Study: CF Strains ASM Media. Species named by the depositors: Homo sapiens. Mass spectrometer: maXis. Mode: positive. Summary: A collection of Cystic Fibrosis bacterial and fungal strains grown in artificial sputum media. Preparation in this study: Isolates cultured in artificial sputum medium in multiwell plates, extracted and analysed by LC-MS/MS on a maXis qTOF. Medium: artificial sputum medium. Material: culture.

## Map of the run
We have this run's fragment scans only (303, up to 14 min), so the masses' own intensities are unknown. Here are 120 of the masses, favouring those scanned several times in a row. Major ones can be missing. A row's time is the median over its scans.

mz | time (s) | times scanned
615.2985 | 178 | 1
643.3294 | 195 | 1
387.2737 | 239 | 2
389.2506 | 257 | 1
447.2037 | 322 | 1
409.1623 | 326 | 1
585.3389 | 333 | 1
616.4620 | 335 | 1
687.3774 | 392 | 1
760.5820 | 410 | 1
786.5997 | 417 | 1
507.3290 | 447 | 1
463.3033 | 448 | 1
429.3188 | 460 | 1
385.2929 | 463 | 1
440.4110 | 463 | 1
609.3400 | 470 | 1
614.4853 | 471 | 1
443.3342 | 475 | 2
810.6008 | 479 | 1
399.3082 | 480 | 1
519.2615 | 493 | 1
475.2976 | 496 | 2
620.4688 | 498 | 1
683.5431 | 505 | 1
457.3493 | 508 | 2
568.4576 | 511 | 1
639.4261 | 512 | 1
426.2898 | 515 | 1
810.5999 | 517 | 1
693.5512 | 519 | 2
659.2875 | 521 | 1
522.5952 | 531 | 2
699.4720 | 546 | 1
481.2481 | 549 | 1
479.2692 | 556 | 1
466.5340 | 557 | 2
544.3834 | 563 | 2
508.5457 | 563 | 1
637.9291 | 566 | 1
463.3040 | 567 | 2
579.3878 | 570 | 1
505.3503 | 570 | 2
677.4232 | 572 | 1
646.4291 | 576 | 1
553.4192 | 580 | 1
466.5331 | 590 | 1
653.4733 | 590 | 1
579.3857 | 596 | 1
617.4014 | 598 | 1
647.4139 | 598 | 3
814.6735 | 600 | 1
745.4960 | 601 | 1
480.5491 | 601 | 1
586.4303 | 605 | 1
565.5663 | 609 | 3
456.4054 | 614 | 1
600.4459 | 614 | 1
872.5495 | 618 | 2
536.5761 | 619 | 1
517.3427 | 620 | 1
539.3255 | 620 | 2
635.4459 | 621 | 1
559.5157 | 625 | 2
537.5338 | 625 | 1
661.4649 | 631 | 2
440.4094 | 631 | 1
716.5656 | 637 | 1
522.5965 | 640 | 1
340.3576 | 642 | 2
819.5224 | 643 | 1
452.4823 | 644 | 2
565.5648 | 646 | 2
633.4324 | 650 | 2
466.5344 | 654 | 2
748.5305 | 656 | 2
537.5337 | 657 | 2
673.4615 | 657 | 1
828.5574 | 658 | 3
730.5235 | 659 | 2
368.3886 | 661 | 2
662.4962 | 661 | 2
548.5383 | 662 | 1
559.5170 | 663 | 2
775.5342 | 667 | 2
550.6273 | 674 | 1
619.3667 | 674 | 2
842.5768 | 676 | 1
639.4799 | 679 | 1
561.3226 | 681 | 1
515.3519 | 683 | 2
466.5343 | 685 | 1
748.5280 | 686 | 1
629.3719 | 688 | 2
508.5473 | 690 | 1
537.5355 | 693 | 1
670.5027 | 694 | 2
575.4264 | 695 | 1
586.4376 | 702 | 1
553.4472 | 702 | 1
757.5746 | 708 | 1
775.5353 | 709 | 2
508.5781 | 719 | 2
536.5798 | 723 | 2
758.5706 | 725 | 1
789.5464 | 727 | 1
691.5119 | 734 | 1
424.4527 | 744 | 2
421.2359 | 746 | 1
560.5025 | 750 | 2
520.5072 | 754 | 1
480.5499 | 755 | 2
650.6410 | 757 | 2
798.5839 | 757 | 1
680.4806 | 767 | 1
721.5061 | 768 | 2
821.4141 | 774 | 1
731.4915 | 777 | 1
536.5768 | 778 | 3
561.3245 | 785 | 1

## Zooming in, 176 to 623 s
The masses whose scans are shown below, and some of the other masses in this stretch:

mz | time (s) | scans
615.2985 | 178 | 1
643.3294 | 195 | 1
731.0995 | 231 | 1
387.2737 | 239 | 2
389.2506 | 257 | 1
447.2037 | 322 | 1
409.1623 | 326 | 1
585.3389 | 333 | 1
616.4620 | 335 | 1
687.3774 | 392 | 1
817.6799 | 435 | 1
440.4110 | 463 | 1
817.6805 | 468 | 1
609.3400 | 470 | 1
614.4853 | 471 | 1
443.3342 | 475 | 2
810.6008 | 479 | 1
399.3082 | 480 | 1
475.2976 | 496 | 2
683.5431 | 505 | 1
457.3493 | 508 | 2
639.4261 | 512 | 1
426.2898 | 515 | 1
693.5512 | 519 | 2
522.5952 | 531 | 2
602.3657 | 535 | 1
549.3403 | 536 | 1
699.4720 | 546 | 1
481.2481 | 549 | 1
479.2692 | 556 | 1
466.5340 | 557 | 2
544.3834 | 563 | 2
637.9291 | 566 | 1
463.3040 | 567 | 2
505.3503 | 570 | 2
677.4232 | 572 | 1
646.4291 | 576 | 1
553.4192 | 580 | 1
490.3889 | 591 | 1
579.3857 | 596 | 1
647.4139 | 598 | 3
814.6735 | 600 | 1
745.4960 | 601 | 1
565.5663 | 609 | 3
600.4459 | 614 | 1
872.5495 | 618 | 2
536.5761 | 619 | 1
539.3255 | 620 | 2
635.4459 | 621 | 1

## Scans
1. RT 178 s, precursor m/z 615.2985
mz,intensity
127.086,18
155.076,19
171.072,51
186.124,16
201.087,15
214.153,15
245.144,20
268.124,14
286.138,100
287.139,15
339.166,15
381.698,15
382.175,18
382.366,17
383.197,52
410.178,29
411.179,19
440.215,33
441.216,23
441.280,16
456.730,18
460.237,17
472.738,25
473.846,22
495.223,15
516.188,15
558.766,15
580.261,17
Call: Precursor loses H2O + NH3 to 580.261. Formula: undetermined. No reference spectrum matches.

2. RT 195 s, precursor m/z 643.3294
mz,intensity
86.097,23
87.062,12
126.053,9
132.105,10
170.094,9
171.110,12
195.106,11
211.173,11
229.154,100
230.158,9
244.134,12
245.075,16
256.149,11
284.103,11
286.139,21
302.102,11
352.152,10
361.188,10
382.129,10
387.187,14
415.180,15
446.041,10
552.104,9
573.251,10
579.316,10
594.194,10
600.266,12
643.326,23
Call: Precursor loses CH2O2 + H2O to 579.316. By mass alone: 86.097 C5H12N+. Often a marker: 86.097 (leucine or isoleucine immonium); isomers are possible. Formula: undetermined. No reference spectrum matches.

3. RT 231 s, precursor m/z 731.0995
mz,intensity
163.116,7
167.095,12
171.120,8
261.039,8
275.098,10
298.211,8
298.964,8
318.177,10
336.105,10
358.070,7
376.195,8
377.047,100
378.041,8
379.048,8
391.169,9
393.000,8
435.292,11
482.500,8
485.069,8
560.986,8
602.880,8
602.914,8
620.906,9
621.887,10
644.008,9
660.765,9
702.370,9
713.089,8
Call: Tentative formulas, best first: C31H27N2O17S+ 0.14. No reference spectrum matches.

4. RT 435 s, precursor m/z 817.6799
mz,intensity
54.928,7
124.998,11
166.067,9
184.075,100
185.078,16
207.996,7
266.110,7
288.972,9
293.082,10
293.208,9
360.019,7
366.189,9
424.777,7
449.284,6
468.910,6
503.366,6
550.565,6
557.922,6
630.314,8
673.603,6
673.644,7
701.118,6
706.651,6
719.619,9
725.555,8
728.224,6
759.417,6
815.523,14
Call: Probably PC O-38:2, C46H90NO7P, as [M+NH4]+.
Peak formulas, by exact mass:
124.998 C4HN2O3+
706.651 C41H89NO5P+

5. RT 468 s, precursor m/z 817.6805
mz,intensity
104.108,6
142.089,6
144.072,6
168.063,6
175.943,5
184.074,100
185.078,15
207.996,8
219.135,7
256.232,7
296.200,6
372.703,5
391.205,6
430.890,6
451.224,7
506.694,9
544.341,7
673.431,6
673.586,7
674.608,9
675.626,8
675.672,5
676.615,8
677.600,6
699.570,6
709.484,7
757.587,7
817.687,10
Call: Probably PC O-38:2, C46H90NO7P, as [M+NH4]+.
Peak formulas, by exact mass:
104.108 C5H14NO+
219.135 C9H19N2O4+
674.608 C43H80NO4+
699.570 C41H80O6P+
817.687 C46H94N2O7P+ precursor

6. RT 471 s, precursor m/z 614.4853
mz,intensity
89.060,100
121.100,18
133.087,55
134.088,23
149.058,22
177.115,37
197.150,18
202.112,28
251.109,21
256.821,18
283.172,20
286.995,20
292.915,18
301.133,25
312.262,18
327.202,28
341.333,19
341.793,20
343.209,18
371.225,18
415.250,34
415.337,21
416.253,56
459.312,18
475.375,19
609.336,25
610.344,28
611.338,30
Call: Ion formula probably C31H68NO10+.

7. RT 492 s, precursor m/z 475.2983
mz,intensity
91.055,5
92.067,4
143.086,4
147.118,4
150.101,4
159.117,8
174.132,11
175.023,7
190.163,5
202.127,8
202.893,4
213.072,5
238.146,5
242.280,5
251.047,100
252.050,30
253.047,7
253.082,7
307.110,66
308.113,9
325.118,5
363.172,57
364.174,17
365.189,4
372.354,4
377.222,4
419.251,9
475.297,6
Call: Ion formula probably C28H44O4P+. This scan alone may not settle the call.
Possible structures for C28H43O4P [M+H]+ (probability):
CC(C)(C)CC(C)(C)c1ccc(OP(=O)(O)Oc2ccc(C(C)(C)CC(C)(C)C)cc2)cc1 15%
bis(4-tert-butylphenyl) 2-ethylhexyl phosphate, CCCCC(CC)COP(=O)(Oc1ccc(C(C)(C)C)cc1)Oc1ccc(C(C)(C)C)cc1 9%
bis(2,4-ditert-butylphenyl) hydrogen phosphate, CC(C)(C)c1ccc(OP(=O)(O)Oc2ccc(C(C)(C)C)cc2C(C)(C)C)c(C(C)(C)C)c1 6%
bis(4-octylphenyl) hydrogen phosphate, CCCCCCCCc1ccc(OP(=O)(O)Oc2ccc(CCCCCCCC)cc2)cc1 3%
not listed 67%
Peak formulas, by exact mass:
91.055 C7H7+
143.086 C11H11+
147.118 C11H15+
159.117 C12H15+
251.047 C12H12O4P+
307.110 C16H20O4P+
363.172 C20H28O4P+
365.189 C20H30O4P+
377.222 C22H34O3P+
475.297 C28H44O4P+ precursor

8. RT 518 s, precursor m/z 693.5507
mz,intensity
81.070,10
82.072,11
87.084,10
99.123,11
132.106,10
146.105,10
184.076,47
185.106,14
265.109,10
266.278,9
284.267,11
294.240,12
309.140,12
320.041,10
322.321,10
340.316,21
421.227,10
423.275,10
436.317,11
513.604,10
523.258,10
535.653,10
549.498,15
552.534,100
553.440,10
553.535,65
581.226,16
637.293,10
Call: Precursor loses C2H8NO4P to 552.534. By mass alone: 81.070 C6H9+. Formula: undetermined. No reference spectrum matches.

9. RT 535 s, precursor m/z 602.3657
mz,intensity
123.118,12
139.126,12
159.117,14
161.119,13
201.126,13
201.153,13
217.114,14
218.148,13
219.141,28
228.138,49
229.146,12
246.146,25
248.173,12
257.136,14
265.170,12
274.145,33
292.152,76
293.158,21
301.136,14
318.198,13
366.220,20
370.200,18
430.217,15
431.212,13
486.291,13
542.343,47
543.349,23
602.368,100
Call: Precursor loses C2H4O2 to 542.343. By mass alone: 159.117 C12H15+, 123.118 C9H15+. Formula: undetermined. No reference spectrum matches.

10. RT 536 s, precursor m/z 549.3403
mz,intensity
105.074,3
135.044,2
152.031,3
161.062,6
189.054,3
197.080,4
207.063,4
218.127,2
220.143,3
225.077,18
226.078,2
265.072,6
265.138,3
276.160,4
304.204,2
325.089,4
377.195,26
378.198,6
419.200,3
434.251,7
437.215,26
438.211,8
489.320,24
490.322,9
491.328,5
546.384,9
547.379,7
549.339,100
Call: Ion formula probably C29H50NaO8+.
Peak formulas, by exact mass:
135.044 C8H7O2+
189.054 C11H9O3+
207.063 C9H12NaO4+
225.077 C11H13O5+
265.072 C13H13O6+
325.089 C13H18NaO8+
377.195 C19H30NaO6+
437.215 C21H34NaO8+
489.320 C27H46NaO6+
549.339 C29H50NaO8+ precursor

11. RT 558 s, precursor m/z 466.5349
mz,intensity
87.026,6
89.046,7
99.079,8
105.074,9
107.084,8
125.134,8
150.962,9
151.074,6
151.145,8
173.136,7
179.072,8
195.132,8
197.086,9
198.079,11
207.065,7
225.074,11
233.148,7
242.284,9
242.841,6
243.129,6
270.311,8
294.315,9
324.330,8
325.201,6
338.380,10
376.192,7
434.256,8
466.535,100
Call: Ion formula probably C32H68N+.

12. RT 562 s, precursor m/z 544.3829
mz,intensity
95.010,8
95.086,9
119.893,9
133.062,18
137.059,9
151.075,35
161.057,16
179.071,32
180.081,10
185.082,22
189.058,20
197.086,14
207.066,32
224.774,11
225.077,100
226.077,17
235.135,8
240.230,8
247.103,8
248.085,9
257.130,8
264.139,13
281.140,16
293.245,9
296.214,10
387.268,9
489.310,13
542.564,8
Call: By mass alone: 95.086 C7H11+. Formula: undetermined. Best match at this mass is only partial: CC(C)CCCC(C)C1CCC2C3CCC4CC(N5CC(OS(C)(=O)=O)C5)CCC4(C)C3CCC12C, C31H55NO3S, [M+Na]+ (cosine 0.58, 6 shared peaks).

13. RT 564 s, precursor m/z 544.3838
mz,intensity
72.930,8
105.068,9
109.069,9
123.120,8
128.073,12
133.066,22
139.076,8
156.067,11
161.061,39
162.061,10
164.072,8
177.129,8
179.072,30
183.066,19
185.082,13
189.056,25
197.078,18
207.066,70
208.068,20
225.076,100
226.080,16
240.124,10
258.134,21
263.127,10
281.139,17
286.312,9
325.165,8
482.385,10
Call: Formula: undetermined. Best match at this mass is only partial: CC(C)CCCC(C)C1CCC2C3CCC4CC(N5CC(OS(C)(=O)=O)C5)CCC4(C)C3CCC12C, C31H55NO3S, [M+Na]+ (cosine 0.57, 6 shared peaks).

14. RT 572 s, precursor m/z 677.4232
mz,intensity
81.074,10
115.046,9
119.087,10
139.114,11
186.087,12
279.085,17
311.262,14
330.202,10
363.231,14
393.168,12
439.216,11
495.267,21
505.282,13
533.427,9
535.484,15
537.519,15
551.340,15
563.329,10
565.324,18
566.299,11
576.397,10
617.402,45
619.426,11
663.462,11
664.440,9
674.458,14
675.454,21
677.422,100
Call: Precursor loses C2H4O2 to 617.402. By mass alone: 119.087 C9H11+. Formula: undetermined. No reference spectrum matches.

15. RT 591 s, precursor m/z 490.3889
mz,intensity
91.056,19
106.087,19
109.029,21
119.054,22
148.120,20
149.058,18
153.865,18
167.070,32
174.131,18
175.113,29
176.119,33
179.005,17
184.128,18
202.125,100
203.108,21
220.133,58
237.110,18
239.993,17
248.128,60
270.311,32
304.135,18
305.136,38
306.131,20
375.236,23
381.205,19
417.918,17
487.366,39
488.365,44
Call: Ion formula probably C30H52NO4+. Much of the strong signal is not assigned to this ion.

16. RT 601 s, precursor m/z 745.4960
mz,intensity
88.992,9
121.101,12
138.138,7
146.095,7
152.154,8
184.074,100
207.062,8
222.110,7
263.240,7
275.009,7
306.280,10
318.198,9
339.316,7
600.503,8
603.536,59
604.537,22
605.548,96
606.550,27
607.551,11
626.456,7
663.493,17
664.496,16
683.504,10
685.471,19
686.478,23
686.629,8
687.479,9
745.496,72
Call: Precursor loses C2H4O2 to 685.471. By mass alone: 121.101 C9H13+. Formula: undetermined. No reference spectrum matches.

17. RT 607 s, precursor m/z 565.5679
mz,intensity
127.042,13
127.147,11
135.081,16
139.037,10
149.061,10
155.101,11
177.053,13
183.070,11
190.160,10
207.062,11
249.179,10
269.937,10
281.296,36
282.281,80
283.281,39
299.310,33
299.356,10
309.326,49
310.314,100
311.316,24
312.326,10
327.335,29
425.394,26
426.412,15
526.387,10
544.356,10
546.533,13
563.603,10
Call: Ion formula probably C36H73N2O2+. Much of the strong signal is not assigned to this ion.

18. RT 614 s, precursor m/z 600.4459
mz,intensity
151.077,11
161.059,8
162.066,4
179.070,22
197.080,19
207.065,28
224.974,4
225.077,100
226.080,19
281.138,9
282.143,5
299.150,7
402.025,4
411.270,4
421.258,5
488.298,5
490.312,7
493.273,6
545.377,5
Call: C33H62NO8+; most likely C33H58O8 as [M+NH4]+. No structure assigned.
Peak formulas, by exact mass:
161.059 C10H9O2+
179.070 C10H11O3+
197.080 C10H13O4+
207.065 C11H11O4+
225.077 C11H13O5+
281.138 C15H21O5+
299.150 C15H23O6+

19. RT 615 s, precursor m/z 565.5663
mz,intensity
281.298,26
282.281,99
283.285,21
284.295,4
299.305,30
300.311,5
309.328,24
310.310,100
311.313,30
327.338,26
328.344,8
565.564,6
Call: [M+H]+ of C36H72N2O2; probably N-[2-(hexadecanoylamino)ethyl]octadecanamide, CCCCCCCCCCCCCCCCCC(=O)NCCNC(=O)CCCCCCCCCCCCCCC or a near isomer.
Peak formulas, by exact mass:
282.281 C18H36NO+
284.295 C18H38NO+
299.305 C18H39N2O+
309.328 C20H41N2+
310.310 C20H40NO+
327.338 C20H43N2O+
565.564 C36H73N2O2+ precursor

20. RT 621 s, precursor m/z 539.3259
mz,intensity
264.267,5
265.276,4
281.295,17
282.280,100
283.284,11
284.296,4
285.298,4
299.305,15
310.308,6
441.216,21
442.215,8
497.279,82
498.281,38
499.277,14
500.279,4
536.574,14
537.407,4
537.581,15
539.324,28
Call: Composition C31H49NaO4P+; not identified further. This ion alone may not settle the call. Much of the strong signal is not assigned to this ion.

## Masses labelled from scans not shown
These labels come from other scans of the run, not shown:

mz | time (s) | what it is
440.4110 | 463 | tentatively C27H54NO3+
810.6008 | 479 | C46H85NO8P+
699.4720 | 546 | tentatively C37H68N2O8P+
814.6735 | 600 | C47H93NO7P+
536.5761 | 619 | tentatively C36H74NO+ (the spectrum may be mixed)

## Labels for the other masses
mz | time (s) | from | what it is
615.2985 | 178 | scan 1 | unknown
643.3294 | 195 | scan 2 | unknown
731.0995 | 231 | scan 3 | unknown
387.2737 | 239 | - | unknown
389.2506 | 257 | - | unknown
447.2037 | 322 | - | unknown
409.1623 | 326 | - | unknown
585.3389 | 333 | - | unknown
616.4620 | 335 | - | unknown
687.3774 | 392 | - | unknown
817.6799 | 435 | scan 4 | likely PC O-38:2, C46H90NO7P [M+NH4]+
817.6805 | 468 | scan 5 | likely PC O-38:2, C46H90NO7P [M+NH4]+
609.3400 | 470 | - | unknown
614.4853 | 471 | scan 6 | tentatively C31H68NO10+
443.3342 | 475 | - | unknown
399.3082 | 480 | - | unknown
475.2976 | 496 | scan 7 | tentatively C28H44O4P+
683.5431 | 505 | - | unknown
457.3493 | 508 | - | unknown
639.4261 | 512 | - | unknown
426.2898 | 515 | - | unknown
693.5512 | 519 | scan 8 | unknown
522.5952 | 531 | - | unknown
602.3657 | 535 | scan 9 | unknown
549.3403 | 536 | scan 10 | tentatively C29H50NaO8+
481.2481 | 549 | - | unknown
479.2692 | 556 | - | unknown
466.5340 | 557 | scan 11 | tentatively C32H68N+
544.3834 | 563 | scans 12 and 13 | unknown
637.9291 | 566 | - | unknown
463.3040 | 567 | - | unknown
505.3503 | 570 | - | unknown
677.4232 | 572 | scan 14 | unknown
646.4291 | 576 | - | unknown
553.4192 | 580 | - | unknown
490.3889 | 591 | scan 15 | tentatively C30H52NO4+ (the spectrum may be mixed)
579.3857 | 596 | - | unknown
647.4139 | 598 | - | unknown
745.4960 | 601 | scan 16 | unknown
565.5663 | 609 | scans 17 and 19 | likely N-[2-(hexadecanoylamino)ethyl]octadecanamide or an isomer, C36H72N2O2 [M+H]+, usually a lab contaminant
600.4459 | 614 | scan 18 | probably C33H58O8 [M+NH4]+
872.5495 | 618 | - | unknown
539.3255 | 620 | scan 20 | probably C31H49NaO4P+ (the spectrum may be mixed)
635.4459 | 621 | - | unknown